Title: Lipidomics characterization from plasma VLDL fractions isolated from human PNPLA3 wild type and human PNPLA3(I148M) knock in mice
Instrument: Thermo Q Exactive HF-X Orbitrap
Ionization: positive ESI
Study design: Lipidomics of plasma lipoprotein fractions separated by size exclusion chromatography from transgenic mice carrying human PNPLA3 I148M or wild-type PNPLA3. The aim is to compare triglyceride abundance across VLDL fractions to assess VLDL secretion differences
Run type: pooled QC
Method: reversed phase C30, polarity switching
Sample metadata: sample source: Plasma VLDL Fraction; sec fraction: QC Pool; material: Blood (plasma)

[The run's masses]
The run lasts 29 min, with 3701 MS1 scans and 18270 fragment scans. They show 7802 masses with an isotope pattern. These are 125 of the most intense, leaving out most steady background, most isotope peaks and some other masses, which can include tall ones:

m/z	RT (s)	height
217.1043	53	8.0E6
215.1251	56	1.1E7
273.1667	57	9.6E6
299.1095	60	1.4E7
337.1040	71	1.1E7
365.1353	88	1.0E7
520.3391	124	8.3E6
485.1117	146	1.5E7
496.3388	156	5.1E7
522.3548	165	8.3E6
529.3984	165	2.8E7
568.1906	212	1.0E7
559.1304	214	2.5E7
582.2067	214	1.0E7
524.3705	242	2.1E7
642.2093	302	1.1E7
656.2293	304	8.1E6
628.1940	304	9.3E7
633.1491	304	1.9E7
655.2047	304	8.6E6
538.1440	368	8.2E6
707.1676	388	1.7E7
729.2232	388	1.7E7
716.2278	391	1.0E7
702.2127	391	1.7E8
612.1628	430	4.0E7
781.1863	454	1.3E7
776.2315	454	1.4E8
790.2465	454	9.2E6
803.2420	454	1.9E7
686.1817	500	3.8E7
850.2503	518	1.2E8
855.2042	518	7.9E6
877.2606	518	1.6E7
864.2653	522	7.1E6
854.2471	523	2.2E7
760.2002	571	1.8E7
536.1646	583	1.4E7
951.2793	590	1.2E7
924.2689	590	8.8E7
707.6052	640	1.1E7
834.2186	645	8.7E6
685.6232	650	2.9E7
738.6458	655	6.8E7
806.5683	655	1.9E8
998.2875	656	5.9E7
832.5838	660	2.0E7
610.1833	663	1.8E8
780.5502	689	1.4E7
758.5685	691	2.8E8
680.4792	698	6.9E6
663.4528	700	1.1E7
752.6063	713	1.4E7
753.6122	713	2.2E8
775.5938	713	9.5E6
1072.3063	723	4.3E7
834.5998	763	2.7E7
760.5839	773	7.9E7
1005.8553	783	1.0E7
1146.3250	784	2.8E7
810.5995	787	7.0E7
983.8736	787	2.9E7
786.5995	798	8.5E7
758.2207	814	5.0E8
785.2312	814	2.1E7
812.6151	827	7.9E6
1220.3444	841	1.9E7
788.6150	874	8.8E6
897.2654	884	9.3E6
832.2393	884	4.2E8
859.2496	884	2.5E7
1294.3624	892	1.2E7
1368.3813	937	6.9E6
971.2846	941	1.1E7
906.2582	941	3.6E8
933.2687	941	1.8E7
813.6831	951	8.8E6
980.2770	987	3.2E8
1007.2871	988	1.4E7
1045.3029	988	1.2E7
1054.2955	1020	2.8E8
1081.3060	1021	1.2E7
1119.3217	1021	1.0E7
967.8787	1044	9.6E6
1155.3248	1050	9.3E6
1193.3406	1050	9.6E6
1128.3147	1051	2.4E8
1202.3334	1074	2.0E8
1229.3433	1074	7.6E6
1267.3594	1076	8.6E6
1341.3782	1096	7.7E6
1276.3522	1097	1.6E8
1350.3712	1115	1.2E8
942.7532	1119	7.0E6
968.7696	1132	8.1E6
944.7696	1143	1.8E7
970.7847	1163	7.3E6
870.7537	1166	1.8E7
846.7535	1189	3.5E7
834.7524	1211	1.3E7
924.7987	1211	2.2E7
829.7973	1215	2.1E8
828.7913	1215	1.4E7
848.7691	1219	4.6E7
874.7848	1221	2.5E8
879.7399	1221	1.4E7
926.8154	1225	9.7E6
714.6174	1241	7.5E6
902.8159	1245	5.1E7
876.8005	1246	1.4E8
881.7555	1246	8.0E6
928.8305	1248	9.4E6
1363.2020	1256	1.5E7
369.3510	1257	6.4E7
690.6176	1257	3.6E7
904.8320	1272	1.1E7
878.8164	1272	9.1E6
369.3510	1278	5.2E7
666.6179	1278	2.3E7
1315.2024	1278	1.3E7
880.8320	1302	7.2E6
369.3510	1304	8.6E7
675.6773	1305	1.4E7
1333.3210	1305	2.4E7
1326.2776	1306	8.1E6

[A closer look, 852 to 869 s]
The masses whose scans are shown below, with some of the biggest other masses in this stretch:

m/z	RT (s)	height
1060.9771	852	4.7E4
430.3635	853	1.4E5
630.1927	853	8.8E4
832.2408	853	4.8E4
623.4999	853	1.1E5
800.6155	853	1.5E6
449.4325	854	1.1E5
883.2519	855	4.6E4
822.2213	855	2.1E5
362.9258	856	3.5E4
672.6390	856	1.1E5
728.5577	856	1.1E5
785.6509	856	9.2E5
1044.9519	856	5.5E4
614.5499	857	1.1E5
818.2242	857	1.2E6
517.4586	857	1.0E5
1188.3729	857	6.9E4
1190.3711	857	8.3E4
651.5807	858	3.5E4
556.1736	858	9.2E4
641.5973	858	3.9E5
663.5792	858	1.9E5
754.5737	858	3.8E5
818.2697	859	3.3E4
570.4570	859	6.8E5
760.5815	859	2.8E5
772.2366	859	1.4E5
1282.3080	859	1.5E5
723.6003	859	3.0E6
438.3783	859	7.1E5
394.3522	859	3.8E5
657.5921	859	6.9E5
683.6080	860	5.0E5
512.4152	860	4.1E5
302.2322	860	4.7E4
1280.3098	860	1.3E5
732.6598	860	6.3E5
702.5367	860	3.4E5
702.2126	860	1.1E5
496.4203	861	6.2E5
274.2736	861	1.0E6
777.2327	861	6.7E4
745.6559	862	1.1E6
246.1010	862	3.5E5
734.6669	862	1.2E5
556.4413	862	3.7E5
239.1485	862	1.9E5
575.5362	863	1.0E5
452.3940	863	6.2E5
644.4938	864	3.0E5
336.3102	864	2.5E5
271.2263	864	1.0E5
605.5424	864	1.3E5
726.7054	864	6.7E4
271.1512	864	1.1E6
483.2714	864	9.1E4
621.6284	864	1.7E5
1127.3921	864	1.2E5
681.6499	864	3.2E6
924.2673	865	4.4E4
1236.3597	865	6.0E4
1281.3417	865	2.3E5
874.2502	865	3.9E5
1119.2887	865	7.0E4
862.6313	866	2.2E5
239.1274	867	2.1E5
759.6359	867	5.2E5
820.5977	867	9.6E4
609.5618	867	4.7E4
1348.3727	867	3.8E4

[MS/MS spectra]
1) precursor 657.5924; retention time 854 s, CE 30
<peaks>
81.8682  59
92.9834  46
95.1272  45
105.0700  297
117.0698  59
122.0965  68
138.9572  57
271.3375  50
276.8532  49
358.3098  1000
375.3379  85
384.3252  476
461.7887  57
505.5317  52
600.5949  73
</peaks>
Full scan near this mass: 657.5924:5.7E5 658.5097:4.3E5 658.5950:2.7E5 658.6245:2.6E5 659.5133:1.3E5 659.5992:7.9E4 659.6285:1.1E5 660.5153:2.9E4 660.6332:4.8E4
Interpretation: Tentative composition C42H77N2O3+. Confidence 0.65.
Peak formulas, by exact mass:
  m/z 105.0700 C8H9+
  m/z 117.0698 C9H9+
  m/z 122.0965 C8H12N+
  m/z 358.3098 C24H40NO+
  m/z 375.3379 C24H43N2O+

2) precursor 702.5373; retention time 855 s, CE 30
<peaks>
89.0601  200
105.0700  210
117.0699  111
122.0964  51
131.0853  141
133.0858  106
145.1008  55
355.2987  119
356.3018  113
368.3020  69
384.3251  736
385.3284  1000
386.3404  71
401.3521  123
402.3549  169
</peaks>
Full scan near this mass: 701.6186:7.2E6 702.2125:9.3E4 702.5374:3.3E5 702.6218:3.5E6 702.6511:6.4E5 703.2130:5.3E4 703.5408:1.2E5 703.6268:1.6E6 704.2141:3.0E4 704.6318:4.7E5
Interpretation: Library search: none. No formula scored well. Fragments with one fitting formula: 145.1008 C11H13+, 133.0858 C6H13O3+, 131.0853 C10H11+, 122.0964 C8H12N+, 117.0699 C9H9+, 105.0700 C8H9+, 89.0601 C4H9O2+. Often a marker: 89.0601 (polyethylene glycol unit); isomers are possible. The spectrum may be mixed.

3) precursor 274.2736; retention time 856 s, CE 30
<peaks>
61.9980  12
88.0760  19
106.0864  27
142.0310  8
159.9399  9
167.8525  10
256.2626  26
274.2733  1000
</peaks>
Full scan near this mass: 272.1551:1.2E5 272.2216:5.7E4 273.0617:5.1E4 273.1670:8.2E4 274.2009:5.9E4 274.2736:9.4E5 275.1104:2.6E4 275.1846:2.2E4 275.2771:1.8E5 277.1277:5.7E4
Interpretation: [M+H]+ of C16H35NO2; a weak lead is Lauryldiethanolamine, CCCCCCCCCCCCN(CCO)CCO or something close to it.

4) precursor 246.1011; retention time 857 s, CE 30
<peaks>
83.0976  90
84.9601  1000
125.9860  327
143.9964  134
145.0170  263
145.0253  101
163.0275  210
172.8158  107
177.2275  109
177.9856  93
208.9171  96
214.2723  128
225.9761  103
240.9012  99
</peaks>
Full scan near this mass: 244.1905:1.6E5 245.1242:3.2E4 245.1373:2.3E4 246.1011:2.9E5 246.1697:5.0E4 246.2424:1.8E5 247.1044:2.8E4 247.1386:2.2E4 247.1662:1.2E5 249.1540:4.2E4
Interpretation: Reads as calcium adduct ion (CaC9H20NO4+). Confidence 0.51.

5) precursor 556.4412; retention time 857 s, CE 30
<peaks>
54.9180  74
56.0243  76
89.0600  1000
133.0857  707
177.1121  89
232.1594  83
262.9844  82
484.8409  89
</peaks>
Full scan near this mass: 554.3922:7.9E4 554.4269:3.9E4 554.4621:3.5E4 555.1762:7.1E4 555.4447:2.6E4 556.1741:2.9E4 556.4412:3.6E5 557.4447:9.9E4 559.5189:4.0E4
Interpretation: [M+NH4]+ of C28H58O9; a weak lead is Octaethylene glycol monododecyl ether, CCCCCCCCCCCCOCCOCCOCCOCCOCCOCCOCCOCCO or something close to it. Confidence 0.52. Class: Organooxygen compounds.
Ranked candidates for C28H58O9 [M+NH4]+:
  0.44 Octaethylene glycol monododecyl ether, CCCCCCCCCCCCOCCOCCOCCOCCOCCOCCOCCOCCO
  0.56 none of these
Peak formulas, by exact mass:
  m/z 89.0600 C4H9O2+
  m/z 133.0857 C6H13O3+
  m/z 177.1121 C8H17O4+

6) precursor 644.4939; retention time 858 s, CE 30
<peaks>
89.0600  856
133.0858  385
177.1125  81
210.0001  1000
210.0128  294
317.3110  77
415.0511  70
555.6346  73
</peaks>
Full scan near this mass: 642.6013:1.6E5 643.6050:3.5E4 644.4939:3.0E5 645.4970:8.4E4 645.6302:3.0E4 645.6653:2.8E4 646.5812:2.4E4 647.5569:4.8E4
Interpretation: Tentative composition C32H70NO11+.

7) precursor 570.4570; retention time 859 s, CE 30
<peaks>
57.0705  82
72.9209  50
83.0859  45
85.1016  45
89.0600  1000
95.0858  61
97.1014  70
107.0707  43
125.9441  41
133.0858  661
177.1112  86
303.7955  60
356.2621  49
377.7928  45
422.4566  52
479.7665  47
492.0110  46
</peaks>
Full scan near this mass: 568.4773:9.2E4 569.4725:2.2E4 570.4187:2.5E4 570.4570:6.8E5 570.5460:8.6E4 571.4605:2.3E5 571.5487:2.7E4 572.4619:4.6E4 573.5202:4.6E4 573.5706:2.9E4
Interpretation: [M+NH4]+ of C29H60O9; a weak lead is CCCCCCCCCCCCCOCCOCCOCCOCCOCCOCCOCCOCCO or something close to it. Confidence 0.52. Class: Organooxygen compounds.
Ranked candidates for C29H60O9 [M+NH4]+:
  0.32 CCCCCCCCCCCCCOCCOCCOCCOCCOCCOCCOCCOCCO
  0.05 CC(C)CCCCCCCCCCOCCOCCOCCOCCOCCOCCOCCOCCO
  0.04 CCCCCCCCCCCC(C)OCCOCCOCCOCCOCCOCCOCCOCCO
  0.59 none of these
Peak formulas, by exact mass:
  m/z 57.0705 C4H9+
  m/z 83.0859 C6H11+
  m/z 85.1016 C6H13+
  m/z 89.0600 C4H9O2+
  m/z 95.0858 C7H11+
  m/z 97.1014 C7H13+
  m/z 107.0707 C4H11O3+
  m/z 133.0858 C6H13O3+

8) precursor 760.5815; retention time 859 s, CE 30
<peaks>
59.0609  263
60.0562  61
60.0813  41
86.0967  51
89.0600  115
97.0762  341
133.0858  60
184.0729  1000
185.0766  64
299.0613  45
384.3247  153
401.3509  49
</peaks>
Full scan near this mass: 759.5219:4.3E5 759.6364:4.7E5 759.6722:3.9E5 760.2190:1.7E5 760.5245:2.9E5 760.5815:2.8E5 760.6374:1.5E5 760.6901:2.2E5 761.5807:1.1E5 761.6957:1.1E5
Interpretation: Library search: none. No formula scored well. Fragments with one fitting formula: 133.0858 C6H13O3+, 97.0762 C5H9N2+, 89.0600 C4H9O2+, 86.0967 C5H12N+, 59.0609 C2H7N2+. The spectrum may be mixed.

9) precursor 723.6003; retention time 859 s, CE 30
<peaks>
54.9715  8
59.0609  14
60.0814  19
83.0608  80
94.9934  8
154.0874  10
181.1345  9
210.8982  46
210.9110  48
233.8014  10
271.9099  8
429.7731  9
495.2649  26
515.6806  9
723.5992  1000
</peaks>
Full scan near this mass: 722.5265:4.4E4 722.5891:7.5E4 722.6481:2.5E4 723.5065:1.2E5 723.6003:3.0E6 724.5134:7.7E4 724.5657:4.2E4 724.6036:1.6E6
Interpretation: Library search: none. No formula scored well. Fragments with one fitting formula: 83.0608 C4H7N2+, 59.0609 C2H7N2+.

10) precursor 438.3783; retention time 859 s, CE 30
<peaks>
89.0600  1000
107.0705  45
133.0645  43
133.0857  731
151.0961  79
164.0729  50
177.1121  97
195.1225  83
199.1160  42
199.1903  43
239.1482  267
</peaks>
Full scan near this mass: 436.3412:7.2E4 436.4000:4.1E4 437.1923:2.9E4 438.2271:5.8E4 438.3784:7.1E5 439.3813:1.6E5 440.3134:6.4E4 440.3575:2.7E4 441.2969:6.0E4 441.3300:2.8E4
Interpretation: Ion C23H52NO6+, likely [M+NH4]+ of C23H48O6; structure open. Confidence 0.89. Class: Organooxygen compounds.
Ranked candidates for C23H48O6 [M+NH4]+:
  0.13 2-[2-[2-[2-(2-tridecoxyethoxy)ethoxy]ethoxy]ethoxy]ethanol, CCCCCCCCCCCCCOCCOCCOCCOCCOCCO
  0.08 CCCCCCCCCCCC(C)OCCOCCOCCOCCOCCO (in silico)
  0.03 CCCCCCCC(CCCCC)OCCOCCOCCOCCOCCO
  0.76 none of these
Peak formulas, by exact mass:
  m/z 107.0705 C4H11O3+
  m/z 133.0645 C9H9O+
  m/z 151.0961 C6H15O4+
  m/z 195.1225 C8H19O5+
  m/z 239.1482 C10H23O6+

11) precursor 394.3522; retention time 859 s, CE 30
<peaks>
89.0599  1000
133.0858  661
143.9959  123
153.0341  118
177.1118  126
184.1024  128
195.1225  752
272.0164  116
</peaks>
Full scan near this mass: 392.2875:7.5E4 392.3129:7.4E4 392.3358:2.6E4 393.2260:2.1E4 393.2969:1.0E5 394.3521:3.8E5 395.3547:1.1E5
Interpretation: Ion C21H48NO5+, likely [M+NH4]+ of C21H44O5; structure open. Confidence 0.96. Class: Organooxygen compounds.
Ranked candidates for C21H44O5 [M+NH4]+:
  0.09 2-[2-[2-(2-tridecoxyethoxy)ethoxy]ethoxy]ethanol, CCCCCCCCCCCCCOCCOCCOCCOCCO
  0.06 2-[2-[2-(2-tridecan-7-yloxyethoxy)ethoxy]ethoxy]ethanol, CCCCCCC(CCCCCC)OCCOCCOCCOCCO
  0.04 CCCCCCCCCCCC(C)OCCOCCOCCOCCO (in silico)
  0.81 none of these
Peak formulas, by exact mass:
  m/z 195.1225 C8H19O5+

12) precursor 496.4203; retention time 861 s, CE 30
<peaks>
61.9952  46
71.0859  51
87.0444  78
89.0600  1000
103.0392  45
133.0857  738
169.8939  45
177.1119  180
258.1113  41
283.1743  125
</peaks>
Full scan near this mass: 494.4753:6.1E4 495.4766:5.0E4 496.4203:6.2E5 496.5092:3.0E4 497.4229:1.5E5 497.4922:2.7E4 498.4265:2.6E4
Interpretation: Ion C26H58NO7+, likely [M+NH4]+ of C26H54O7; structure open. Confidence 0.90. Class: Organooxygen compounds.
Peak formulas, by exact mass:
  m/z 71.0859 C5H11+
  m/z 87.0444 C4H7O2+
  m/z 103.0392 C4H7O3+

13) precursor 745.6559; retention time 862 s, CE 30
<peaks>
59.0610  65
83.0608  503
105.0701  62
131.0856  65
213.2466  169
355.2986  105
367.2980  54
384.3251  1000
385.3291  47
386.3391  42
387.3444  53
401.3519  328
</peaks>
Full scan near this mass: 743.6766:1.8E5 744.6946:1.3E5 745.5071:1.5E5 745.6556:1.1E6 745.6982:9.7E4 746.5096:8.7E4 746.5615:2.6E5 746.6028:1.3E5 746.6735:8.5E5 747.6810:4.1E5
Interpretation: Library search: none. No formula scored well. Fragments with one fitting formula: 131.0856 C10H11+, 105.0701 C8H9+, 83.0608 C4H7N2+.

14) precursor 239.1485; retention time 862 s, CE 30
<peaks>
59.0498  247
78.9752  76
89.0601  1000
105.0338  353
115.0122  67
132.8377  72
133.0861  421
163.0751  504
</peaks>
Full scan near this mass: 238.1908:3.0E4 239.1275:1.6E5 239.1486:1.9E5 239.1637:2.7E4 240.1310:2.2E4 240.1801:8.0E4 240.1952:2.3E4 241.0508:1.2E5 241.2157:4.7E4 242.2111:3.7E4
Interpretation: [M+H]+ of C10H22O6; a weak lead is pentaethylene glycol, OCCOCCOCCOCCOCCO or something close to it. Confidence 0.62.
Ranked candidates for C10H22O6 [M+H]+:
  0.26 pentaethylene glycol, OCCOCCOCCOCCOCCO
  0.74 none of these
Peak formulas, by exact mass:
  m/z 59.0498 C3H7O+
  m/z 89.0601 C4H9O2+
  m/z 105.0338 C7H5O+
  m/z 133.0861 C6H13O3+

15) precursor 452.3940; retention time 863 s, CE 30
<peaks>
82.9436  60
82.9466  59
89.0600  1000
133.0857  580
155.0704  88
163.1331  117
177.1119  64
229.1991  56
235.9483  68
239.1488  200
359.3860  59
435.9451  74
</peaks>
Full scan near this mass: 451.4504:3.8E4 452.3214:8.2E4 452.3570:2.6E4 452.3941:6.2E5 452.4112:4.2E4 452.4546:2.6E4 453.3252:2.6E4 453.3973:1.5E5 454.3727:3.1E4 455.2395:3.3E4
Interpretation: [M+NH4]+ of C24H50O6; a weak lead is CCCCCCCCCCCCCCOCCOCCOCCOCCOCCO or something close to it. Confidence 0.52. Class: Organooxygen compounds.
Ranked candidates for C24H50O6 [M+NH4]+:
  0.42 CCCCCCCCCCCCCCOCCOCCOCCOCCOCCO
  0.58 none of these
Peak formulas, by exact mass:
  m/z 155.0704 C8H11O3+
  m/z 163.1331 C8H19O3+
  m/z 239.1488 C10H23O6+

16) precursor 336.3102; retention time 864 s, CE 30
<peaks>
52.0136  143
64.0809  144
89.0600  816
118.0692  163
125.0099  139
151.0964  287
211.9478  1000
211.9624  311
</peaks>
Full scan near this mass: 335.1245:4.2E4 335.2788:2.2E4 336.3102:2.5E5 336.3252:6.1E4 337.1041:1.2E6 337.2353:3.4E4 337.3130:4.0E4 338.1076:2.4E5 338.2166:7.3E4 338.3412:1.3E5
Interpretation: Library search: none. No formula scored well. Fragments with one fitting formula: 151.0964 C6H15O4+, 89.0600 C4H9O2+. Often a marker: 89.0600 (polyethylene glycol unit); isomers are possible.

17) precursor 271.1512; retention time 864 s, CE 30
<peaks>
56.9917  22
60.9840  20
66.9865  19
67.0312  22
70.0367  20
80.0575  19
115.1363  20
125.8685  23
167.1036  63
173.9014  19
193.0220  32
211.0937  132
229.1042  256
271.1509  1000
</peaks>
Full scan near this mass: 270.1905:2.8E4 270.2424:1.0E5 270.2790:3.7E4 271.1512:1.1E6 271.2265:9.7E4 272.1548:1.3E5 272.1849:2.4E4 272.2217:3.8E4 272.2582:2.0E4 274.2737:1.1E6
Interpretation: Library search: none. No formula scored well. Neutral losses: C3H6 to 229.1042.

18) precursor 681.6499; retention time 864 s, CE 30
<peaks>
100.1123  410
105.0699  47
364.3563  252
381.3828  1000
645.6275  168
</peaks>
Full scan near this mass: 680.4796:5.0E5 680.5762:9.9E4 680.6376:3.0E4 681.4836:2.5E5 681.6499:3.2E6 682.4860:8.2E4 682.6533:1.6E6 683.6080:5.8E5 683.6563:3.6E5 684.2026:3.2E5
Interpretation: The ion is C42H85N2O4+.

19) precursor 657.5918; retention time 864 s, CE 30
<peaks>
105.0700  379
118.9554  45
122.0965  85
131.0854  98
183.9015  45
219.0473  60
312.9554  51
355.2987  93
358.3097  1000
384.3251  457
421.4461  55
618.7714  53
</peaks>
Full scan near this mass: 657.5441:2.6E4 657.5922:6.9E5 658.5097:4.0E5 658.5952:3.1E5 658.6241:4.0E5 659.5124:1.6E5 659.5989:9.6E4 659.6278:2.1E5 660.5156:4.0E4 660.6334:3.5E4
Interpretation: Tentative composition C42H77N2O3+. Confidence 0.65.
Peak formulas, by exact mass:
  m/z 105.0700 C8H9+
  m/z 122.0965 C8H12N+
  m/z 131.0854 C10H11+
  m/z 358.3097 C24H40NO+

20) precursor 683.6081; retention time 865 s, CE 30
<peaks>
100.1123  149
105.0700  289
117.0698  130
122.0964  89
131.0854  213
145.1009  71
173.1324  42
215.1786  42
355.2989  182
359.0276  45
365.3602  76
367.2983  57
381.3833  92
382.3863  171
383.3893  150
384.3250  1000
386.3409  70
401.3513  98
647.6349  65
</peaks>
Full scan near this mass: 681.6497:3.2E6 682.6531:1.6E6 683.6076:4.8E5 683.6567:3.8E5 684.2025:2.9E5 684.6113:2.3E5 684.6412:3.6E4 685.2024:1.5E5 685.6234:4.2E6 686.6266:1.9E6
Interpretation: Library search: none. No formula scored well. Fragments with one fitting formula: 145.1009 C11H13+, 131.0854 C10H11+, 122.0964 C8H12N+, 117.0698 C9H9+, 105.0700 C8H9+, 100.1123 C6H14N+.

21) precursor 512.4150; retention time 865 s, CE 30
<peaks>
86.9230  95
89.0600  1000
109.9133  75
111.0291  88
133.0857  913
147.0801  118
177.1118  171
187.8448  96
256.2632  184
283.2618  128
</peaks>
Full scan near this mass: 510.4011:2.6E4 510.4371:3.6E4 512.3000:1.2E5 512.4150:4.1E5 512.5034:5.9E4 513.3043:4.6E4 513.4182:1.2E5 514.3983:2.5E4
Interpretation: Likely Dodecylheptaglycol, CCCCCCCCCCCCOCCOCCOCCOCCOCCOCCOCCO or a close isomer (C26H54O8, [M+NH4]+). Confidence 0.72. Class: Organooxygen compounds.
Peak formulas, by exact mass:
  m/z 89.0600 C4H9O2+
  m/z 111.0291 C2H7O5+
  m/z 133.0857 C6H13O3+
  m/z 147.0801 C10H11O+
  m/z 177.1118 C8H17O4+
  m/z 256.2632 C16H34NO+

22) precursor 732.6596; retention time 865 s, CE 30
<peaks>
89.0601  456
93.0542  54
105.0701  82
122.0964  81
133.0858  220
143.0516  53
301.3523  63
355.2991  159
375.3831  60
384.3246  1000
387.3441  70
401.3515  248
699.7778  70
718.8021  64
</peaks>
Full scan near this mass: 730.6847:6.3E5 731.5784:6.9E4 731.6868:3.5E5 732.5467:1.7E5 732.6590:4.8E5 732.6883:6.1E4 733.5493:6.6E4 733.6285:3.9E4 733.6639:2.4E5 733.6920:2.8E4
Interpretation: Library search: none. No formula scored well. Fragments with one fitting formula: 133.0858 C6H13O3+, 122.0964 C8H12N+, 105.0701 C8H9+, 89.0601 C4H9O2+. Often a marker: 133.0858 (polyethylene glycol unit), 89.0601 (polyethylene glycol unit); isomers are possible.

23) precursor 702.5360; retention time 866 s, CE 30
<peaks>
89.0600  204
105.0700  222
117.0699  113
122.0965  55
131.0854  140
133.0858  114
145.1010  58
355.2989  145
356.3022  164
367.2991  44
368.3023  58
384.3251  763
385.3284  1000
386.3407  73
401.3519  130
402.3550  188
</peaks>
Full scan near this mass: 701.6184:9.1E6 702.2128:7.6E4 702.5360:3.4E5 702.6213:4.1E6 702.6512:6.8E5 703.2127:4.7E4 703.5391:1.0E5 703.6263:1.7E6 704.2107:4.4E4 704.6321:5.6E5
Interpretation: Tentative composition C35H76NO12+. This spectrum alone may not be enough to confirm it. The spectrum may be mixed.

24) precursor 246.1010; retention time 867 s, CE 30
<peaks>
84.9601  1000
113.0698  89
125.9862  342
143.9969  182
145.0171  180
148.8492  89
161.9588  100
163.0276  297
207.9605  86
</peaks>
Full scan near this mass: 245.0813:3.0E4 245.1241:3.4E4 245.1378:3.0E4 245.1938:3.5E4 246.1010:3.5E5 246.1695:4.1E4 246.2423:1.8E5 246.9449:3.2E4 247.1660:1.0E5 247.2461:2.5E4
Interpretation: Reads as calcium adduct ion (CaC9H20NO4+). Confidence 0.85.

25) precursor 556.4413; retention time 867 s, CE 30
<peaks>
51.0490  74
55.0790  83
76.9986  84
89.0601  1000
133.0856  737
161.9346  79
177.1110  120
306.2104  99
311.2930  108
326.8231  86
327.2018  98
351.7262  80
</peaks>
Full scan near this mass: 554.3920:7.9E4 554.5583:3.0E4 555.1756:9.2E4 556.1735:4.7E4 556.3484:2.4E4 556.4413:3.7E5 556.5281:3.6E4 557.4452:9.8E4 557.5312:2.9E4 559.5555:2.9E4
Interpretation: Tentative composition C28H62NO9+. This spectrum alone may not be enough to confirm it. Confidence 0.78.
Ranked candidates for C28H58O9 [M+NH4]+:
  0.42 Octaethylene glycol monododecyl ether, CCCCCCCCCCCCOCCOCCOCCOCCOCCOCCOCCOCCO
  0.58 none of these
Peak formulas, by exact mass:
  m/z 89.0601 C4H9O2+
  m/z 133.0856 C6H13O3+
  m/z 327.2018 C14H31O8+

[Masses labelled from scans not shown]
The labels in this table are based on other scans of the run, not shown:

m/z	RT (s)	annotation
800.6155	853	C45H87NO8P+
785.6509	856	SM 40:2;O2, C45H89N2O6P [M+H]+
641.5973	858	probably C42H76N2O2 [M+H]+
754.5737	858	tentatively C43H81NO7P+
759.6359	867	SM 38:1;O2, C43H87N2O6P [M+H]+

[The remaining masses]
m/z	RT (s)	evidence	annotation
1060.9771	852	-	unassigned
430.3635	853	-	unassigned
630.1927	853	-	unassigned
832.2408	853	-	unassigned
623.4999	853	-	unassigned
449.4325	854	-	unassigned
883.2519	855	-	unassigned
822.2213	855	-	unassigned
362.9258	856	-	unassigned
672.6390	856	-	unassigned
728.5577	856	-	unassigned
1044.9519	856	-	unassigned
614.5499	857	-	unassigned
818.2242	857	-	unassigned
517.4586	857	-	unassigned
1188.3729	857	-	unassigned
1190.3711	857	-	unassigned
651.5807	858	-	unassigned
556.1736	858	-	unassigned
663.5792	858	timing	probably [M+Na]+ of the molecule that gives 641.5973 (C42H76N2O2)
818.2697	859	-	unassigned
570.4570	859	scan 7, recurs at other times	tentatively CCCCCCCCCCCCCOCCOCCOCCOCCOCCOCCOCCOCCO or an isomer, C29H60O9 [M+NH4]+, usually a lab contaminant (perhaps background, or a peak's tail)
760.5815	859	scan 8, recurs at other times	unassigned (perhaps background, or a peak's tail)
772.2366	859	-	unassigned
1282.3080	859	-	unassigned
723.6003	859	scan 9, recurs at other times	unassigned (perhaps background, or a peak's tail)
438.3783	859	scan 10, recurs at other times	probably C23H48O6 [M+NH4]+ (perhaps background, or a peak's tail)
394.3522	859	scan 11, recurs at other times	probably C21H44O5 [M+NH4]+ (perhaps background, or a peak's tail)
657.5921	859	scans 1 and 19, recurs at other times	tentatively C42H77N2O3+ (perhaps background, or a peak's tail)
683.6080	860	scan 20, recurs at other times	unassigned (perhaps background, or a peak's tail)
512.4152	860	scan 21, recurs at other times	likely Dodecylheptaglycol or an isomer, C26H54O8 [M+NH4]+, usually a lab contaminant (perhaps background, or a peak's tail)
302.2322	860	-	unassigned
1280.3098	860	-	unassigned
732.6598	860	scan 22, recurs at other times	unassigned (perhaps background, or a peak's tail)
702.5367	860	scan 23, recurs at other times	tentatively C35H76NO12+ (the spectrum may be mixed) (perhaps background, or a peak's tail)
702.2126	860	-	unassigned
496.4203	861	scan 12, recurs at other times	probably C26H54O7 [M+NH4]+ (perhaps background, or a peak's tail)
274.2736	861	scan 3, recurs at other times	tentatively Lauryldiethanolamine or an isomer, C16H35NO2 [M+H]+, usually a lab contaminant (perhaps background, or a peak's tail)
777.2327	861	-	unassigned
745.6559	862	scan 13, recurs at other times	unassigned (perhaps background, or a peak's tail)
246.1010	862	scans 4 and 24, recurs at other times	probably a calcium adduct ion (perhaps background, or a peak's tail)
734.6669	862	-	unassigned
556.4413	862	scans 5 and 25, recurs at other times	tentatively Octaethylene glycol monododecyl ether or an isomer, C28H58O9 [M+NH4]+, usually a lab contaminant (perhaps background, or a peak's tail)
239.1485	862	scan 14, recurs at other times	tentatively pentaethylene glycol or an isomer, C10H22O6 [M+H]+, usually a lab contaminant (perhaps background, or a peak's tail)
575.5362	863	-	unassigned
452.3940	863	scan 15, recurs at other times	tentatively CCCCCCCCCCCCCCOCCOCCOCCOCCOCCO or an isomer, C24H50O6 [M+NH4]+, usually a lab contaminant (perhaps background, or a peak's tail)
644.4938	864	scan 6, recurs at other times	tentatively C32H70NO11+ (perhaps background, or a peak's tail)
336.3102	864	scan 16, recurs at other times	unassigned (perhaps background, or a peak's tail)
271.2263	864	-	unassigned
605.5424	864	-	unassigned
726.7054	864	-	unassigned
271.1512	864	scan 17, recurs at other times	unassigned (perhaps background, or a peak's tail)
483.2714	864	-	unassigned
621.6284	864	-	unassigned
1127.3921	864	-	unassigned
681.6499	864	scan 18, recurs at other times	probably C42H85N2O4+ (perhaps background, or a peak's tail)
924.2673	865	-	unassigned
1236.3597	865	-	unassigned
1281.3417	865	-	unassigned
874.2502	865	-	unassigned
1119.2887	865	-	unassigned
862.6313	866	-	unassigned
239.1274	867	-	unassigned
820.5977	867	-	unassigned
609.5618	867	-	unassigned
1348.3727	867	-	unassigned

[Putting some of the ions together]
- At 858 s, 2 masses probably come from one molecule, C42H76N2O2: 641.5973 [M+H]+ and 663.5792 [M+Na]+.